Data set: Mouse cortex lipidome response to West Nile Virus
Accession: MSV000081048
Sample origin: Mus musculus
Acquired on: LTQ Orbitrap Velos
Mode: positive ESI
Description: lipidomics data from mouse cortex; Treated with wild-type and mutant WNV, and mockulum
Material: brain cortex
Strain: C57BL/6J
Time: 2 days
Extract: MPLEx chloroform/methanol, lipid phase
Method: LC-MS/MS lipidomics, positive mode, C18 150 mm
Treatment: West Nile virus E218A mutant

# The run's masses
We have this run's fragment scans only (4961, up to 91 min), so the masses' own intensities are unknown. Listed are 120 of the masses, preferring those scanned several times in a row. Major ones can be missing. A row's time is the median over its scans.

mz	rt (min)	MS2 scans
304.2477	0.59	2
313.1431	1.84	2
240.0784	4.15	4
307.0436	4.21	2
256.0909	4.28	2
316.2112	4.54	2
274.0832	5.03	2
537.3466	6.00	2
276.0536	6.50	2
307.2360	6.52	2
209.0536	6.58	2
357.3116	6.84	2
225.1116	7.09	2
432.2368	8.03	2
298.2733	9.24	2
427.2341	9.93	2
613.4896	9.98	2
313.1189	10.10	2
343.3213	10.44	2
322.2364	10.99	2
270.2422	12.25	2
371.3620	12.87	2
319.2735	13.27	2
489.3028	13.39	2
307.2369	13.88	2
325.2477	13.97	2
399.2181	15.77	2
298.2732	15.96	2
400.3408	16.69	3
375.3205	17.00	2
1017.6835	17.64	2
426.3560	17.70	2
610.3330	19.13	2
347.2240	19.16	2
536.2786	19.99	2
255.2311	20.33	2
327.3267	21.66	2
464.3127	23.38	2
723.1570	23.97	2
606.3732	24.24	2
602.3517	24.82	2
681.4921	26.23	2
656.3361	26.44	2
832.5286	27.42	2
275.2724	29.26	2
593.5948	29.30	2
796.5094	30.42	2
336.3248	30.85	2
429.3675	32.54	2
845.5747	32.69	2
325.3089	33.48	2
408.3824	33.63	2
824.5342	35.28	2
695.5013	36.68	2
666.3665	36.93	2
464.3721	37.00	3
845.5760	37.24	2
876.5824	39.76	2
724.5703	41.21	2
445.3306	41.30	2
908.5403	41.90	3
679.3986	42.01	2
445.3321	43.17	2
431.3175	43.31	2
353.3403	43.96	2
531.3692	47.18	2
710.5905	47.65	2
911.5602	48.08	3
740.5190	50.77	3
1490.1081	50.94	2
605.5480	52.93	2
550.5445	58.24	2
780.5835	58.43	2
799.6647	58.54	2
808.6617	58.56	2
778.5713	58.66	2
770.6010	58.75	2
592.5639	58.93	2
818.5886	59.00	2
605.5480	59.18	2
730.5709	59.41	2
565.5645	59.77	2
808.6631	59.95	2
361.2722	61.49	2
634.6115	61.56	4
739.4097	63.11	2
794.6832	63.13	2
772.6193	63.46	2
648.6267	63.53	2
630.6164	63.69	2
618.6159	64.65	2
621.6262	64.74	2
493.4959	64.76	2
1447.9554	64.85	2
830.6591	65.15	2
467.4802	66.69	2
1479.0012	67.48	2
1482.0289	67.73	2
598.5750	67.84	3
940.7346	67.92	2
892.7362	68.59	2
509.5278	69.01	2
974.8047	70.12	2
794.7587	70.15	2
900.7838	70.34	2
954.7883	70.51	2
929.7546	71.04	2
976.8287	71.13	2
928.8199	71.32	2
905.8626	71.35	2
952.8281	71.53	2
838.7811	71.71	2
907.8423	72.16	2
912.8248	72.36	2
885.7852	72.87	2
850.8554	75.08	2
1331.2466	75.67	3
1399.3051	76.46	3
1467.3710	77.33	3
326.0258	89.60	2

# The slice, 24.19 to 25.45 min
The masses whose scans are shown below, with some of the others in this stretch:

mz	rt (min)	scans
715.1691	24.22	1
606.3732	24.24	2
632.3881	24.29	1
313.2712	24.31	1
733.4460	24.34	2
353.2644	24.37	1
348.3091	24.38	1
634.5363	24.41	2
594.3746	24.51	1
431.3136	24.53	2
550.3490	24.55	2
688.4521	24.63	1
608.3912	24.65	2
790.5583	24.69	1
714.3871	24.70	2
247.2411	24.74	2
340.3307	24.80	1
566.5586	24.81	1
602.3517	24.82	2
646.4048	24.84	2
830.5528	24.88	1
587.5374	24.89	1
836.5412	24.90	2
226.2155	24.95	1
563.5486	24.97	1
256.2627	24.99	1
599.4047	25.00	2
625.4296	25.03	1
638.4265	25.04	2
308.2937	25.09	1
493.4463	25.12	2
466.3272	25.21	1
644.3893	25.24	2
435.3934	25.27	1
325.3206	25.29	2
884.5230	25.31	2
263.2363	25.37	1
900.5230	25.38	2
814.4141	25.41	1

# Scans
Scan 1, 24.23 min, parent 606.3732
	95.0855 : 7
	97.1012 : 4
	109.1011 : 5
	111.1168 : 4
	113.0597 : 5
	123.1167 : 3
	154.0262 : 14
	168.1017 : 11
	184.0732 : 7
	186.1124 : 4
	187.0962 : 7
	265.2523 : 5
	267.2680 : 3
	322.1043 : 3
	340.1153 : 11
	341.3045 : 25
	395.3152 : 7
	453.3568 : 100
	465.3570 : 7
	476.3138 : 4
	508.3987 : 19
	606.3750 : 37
Formula candidates: C30H57NO9P+ 0.63; C32H52N3O8+ 0.22. Top candidate: [M+H]+ of C30H56NO9P. Under C30H57NO9P+: assigned ions: 508.3987 C30H54NO5+, 465.3570 C28H49O5+, 453.3568 C27H49O5+, 395.3152 C24H43O4+, 341.3045 C21H41O3+, 340.1153 C12H23NO8P+, 265.2523 C18H33O+, 187.0962 C9H15O4+, 186.1124 C9H16NO3+, 184.0732 C5H15NO4P+, 168.1017 C9H14NO2+, 154.0262 C3H9NO4P+, 113.0597 C6H9O2+, 109.1011 C8H13+, 95.0855 C7H11+. Mass differences fit H3PO4 to 508.3987.

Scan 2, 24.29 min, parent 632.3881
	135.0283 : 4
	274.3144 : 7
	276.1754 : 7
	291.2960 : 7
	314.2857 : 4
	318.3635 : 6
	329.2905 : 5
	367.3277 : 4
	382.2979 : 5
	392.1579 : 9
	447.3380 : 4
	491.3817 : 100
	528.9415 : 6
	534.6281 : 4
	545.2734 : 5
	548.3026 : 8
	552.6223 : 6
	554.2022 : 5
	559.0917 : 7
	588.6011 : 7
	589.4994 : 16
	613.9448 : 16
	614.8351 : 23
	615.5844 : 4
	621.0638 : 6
Best ion formula, uncertain: C32H59NO9P+. A better scan would help confirm this.

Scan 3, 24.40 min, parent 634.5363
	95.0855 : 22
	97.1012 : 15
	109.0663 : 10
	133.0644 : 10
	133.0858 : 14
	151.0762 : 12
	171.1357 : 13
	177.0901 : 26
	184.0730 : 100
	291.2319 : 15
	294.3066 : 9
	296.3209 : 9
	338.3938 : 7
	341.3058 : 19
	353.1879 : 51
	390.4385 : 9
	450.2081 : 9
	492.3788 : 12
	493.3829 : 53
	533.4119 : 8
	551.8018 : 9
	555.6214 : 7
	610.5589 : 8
Small ions: 97.1012 C7H13+, 95.0855 C7H11+.

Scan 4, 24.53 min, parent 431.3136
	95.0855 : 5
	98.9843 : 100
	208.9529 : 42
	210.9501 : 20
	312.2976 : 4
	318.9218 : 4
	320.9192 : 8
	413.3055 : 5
Best ion formula, uncertain: C27H43O4+. This spectrum alone may not be enough to confirm it. Much of the strong signal is not assigned to this ion.

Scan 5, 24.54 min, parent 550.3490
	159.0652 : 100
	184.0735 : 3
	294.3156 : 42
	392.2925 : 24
Tentatively CCCCCCCCCCCCC=COCC(COP(=O)(O)OCCNC(=O)CCCCC)OC(C)=O or a related isomer (C27H52NO8P, [M+H]+). Class: Glycerophospholipids.
Peaks: 392.2925 C20H43NO4P+; 294.3156 C20H40N+; 159.0652 C7H11O4+

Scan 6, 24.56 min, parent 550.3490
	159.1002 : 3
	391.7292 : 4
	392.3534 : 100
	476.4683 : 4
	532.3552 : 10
Best ion formula, uncertain: C27H53NO8P+.
Peaks: 392.3534 C25H46NO2+

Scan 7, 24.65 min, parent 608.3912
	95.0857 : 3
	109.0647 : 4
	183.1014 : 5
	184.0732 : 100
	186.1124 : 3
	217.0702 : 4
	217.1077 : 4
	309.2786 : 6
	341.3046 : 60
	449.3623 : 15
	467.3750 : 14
Best ion formula, uncertain: C30H59NO9P+.
Peaks: 467.3750 C28H51O5+; 449.3623 C28H49O4+; 341.3046 C21H41O3+; 309.2786 C20H37O2+; 217.0702 C9H13O6+; 184.0732 C5H15NO4P+; 183.1014 C10H15O3+

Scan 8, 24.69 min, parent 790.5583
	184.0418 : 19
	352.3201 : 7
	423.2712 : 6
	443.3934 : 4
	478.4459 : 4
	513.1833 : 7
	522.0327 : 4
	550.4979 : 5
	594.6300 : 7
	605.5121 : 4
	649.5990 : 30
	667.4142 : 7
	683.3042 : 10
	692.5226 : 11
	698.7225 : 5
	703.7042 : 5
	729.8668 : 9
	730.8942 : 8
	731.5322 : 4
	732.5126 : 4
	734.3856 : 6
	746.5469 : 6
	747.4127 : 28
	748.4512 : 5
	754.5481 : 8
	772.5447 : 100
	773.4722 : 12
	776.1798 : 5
Best ion formula, uncertain: C42H81NO10P+. A better scan would help confirm this.
Peaks: 772.5447 C42H79NO9P+ loss of H2O; 692.5226 C37H75NO8P+ loss of C5H6O2; 605.5121 C38H69O5+; 550.4979 C31H69NO4P+; 352.3201 C22H42NO2+

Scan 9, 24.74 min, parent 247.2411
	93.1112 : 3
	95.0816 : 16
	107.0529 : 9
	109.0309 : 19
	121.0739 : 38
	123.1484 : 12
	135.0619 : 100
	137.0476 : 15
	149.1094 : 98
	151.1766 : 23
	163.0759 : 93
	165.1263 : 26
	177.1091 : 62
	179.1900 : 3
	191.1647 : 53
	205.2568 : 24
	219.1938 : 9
Ion formula C18H31+; adduct and structure open. A better scan would help confirm this. Much of the strong signal is not assigned to this ion.

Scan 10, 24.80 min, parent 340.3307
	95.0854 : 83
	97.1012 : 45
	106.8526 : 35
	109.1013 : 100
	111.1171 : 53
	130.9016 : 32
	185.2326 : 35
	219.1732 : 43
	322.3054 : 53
Best ion formula, uncertain: C20H42N3O+. A better scan would help confirm this.
Peaks: 111.1171 C8H15+; 109.1013 C8H13+; 97.1012 C7H13+; 95.0854 C7H11+

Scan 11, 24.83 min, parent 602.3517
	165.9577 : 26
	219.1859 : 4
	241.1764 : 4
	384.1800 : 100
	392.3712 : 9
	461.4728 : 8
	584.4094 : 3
Likely Cn1c(=O)n(Cc2cc(C(C)(C)C)c(O)c(C(C)(C)C)c2)c(=O)n(Cc2cc(C(C)(C)C)c(O)c(C(C)(C)C)c2)c1=O (C34H49N3O5, [M+Na]+). A better scan would help confirm this.
Ranked candidates for C34H49N3O5 [M+Na]+: Cn1c(=O)n(Cc2cc(C(C)(C)C)c(O)c(C(C)(C)C)c2)c(=O)n(Cc2cc(C(C)(C)C)c(O)c(C(C)(C)C)c2)c1=O, p=0.73; none of these, p=0.27
Peaks: 219.1859 C14H23N2+

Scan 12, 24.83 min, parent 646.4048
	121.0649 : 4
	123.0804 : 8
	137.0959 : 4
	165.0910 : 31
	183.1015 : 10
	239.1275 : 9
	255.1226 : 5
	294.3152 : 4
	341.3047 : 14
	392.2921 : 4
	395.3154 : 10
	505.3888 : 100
Best ion formula, uncertain: C33H61NO9P+.
Peaks: 505.3888 C31H53O5+; 395.3154 C24H43O4+; 341.3047 C21H41O3+; 294.3152 C20H40N+; 255.1226 C13H19O5+; 239.1275 C13H19O4+; 183.1015 C10H15O3+; 165.0910 C10H13O2+; 123.0804 C8H11O+

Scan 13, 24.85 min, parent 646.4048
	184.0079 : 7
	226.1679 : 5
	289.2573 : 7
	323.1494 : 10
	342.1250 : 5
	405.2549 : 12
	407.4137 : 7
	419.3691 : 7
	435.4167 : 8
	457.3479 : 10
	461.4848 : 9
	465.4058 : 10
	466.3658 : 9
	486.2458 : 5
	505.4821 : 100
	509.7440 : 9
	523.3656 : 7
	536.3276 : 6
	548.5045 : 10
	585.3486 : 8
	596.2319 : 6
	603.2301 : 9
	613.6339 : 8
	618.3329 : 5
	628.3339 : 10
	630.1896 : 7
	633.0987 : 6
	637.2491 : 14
Best ion formula, uncertain: C33H61NO9P+. A better scan would help confirm this.

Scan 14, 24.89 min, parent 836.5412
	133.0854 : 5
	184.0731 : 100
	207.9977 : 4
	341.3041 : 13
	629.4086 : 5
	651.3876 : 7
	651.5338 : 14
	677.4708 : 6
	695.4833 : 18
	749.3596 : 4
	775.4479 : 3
Probably PS 40:6, C46H78NO10P, as [M+H]+.
Peaks: 695.4833 C36H72O10P+; 677.4708 C43H66O4P+; 341.3041 C21H41O3+; 184.0731 C5H15NO4P+

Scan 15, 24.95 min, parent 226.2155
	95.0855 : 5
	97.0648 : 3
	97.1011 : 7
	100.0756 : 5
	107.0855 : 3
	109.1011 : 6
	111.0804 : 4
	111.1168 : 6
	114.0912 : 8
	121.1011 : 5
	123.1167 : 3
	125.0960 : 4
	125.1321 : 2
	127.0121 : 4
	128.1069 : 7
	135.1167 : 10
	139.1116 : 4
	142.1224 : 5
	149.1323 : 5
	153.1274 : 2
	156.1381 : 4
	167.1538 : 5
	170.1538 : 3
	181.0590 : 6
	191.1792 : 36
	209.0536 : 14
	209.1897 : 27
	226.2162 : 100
A weak lead: FA 14:1 amide, C14H27NO, [M+H]+.
Peaks: 226.2162 precursor; 209.1897 C14H25O+ loss of NH3; 191.1792 C14H23+ loss of H2O + NH3; 170.1538 C10H20NO+ loss of C4H8; 156.1381 C9H18NO+ loss of C5H10; 153.1274 C10H17O+ loss of C4H11N; 149.1323 C11H17+; 142.1224 C8H16NO+ loss of C6H12; 139.1116 C9H15O+ loss of C5H13N; 128.1069 C7H14NO+ loss of C7H14; 125.1321 C9H17+; 125.0960 C8H13O+; 123.1167 C9H15+; 121.1011 C9H13+; 114.0912 C6H12NO+; 111.1168 C8H15+; 111.0804 C7H11O+; 109.1011 C8H13+; 107.0855 C8H11+; 100.0756 C5H10NO+; 97.1011 C7H13+; 97.0648 C6H9O+; 95.0855 C7H11+

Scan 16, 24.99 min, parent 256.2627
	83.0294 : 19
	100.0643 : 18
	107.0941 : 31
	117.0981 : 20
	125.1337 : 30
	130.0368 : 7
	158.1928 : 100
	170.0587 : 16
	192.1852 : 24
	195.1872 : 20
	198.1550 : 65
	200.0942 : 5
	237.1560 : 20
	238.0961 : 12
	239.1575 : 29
Best ion formula, uncertain: C16H34NO+. Much of the strong signal is not assigned to this ion.

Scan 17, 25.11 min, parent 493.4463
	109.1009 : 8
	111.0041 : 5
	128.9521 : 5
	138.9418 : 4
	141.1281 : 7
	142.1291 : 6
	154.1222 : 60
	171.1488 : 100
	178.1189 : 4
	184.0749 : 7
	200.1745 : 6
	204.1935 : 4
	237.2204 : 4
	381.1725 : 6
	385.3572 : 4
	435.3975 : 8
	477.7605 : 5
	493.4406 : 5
Formula candidates: C29H57N4O2+ 0.13. Small ions: 141.1281 C9H17O+, 109.1009 C8H13+.

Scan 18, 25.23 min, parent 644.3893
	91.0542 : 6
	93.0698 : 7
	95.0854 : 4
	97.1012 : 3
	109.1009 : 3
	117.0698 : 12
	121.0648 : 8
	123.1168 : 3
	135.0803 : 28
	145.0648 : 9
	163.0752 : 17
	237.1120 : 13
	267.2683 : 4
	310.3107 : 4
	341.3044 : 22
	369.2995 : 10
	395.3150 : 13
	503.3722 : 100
Best ion formula, uncertain: C33H59NO9P+.
Peaks: 503.3722 C31H51O5+; 395.3150 C24H43O4+; 369.2995 C22H41O4+; 341.3044 C21H41O3+; 237.1120 C13H17O4+; 163.0752 C10H11O2+; 145.0648 C10H9O+; 135.0803 C9H11O+; 121.0648 C8H9O+; 117.0698 C9H9+; 95.0854 C7H11+; 93.0698 C7H9+; 91.0542 C7H7+

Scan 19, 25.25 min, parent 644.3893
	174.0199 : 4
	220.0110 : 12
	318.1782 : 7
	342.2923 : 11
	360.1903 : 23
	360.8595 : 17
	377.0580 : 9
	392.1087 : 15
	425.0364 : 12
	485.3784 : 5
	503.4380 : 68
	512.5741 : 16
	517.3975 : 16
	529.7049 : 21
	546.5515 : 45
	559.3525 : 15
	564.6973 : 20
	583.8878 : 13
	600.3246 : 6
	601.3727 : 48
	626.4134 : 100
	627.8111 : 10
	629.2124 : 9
Best ion formula, uncertain: C33H59NO9P+. A better scan would help confirm this.

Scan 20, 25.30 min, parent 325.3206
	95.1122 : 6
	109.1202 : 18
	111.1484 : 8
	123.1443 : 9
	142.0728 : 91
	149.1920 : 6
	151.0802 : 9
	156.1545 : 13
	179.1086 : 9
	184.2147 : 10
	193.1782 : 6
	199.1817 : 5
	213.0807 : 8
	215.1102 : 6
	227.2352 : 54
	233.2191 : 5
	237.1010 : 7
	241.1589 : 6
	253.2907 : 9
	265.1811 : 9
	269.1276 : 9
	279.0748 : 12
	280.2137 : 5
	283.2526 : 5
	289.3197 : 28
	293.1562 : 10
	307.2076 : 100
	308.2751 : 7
Ion formula C20H41N2O+; adduct and structure open. A better scan would help confirm this. Much of the strong signal is not assigned to this ion.

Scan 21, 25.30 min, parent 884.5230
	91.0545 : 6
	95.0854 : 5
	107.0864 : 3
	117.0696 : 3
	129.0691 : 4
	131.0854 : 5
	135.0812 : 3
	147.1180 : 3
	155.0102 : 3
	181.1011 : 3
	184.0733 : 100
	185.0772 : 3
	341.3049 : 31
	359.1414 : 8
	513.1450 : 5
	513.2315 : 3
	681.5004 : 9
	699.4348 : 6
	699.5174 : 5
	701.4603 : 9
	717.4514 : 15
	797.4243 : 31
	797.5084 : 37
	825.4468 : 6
Best ion formula, uncertain: C46H79NO13P+.
Peaks: 797.4243 C41H66O13P+ loss of C5H13N; 681.5004 C43H70O4P+; 341.3049 C21H41O3+; 184.0733 C5H15NO4P+; 131.0854 C10H11+; 129.0691 C10H9+; 95.0854 C7H11+; 91.0545 C7H7+

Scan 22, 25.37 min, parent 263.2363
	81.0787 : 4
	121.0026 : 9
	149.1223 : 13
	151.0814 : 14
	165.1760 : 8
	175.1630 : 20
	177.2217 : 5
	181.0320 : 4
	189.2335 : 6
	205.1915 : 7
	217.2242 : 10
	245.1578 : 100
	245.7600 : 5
Ion formula C18H31O+; adduct and structure open. A better scan would help confirm this. Much of the strong signal is not assigned to this ion.

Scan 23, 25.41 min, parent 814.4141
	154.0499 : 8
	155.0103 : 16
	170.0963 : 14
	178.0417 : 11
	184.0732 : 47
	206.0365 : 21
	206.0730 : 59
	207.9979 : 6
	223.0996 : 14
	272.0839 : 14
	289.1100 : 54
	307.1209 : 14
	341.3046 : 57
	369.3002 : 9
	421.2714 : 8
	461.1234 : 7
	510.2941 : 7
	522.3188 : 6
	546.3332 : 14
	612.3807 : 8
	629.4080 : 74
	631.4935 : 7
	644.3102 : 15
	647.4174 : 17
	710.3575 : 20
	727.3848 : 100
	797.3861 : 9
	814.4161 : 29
Small ions: 170.0963 C12H12N+, 154.0499 C7H8NO3+.

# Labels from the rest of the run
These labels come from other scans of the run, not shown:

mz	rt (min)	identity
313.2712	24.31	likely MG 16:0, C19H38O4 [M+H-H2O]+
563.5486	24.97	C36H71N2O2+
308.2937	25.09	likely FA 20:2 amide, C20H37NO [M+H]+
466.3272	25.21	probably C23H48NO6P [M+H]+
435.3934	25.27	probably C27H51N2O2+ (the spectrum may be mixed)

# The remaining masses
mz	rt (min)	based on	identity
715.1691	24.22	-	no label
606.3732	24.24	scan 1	no label
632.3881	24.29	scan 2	tentatively C32H59NO9P+
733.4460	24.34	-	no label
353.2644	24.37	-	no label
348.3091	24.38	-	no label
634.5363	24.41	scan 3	no label
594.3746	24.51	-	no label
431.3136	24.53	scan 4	tentatively C27H43O4+ (the spectrum may be mixed)
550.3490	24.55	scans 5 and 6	tentatively CCCCCCCCCCCCC=COCC(COP(=O)(O)OCCNC(=O)CCCCC)OC(C)=O or an isomer, C27H52NO8P [M+H]+
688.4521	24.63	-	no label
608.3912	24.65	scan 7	tentatively C30H59NO9P+
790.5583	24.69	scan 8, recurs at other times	tentatively C42H81NO10P+ (perhaps background, or a peak's tail)
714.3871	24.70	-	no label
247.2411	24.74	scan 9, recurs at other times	probably C18H31+ (the spectrum may be mixed) (perhaps background, or a peak's tail)
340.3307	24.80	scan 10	tentatively C20H42N3O+
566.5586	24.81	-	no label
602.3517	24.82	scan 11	likely Cn1c(=O)n(Cc2cc(C(C)(C)C)c(O)c(C(C)(C)C)c2)c(=O)n(Cc2cc(C(C)(C)C)c(O)c(C(C)(C)C)c2)c1=O, C34H49N3O5 [M+Na]+, usually a lab contaminant
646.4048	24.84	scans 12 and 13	tentatively C33H61NO9P+
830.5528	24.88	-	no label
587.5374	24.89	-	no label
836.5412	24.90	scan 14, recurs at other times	likely PS 40:6, C46H78NO10P [M+H]+ (perhaps background, or a peak's tail)
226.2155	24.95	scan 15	tentatively FA 14:1 amide, C14H27NO [M+H]+
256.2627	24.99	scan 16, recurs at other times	tentatively C16H34NO+ (the spectrum may be mixed) (perhaps background, or a peak's tail)
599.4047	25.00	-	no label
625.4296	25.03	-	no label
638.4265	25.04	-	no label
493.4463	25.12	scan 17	no label
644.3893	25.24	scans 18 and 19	tentatively C33H59NO9P+
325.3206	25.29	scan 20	probably C20H41N2O+ (the spectrum may be mixed)
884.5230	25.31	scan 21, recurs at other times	tentatively C46H79NO13P+ (perhaps background, or a peak's tail)
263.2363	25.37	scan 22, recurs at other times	probably C18H31O+ (the spectrum may be mixed) (perhaps background, or a peak's tail)
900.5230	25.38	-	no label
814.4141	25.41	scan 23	no label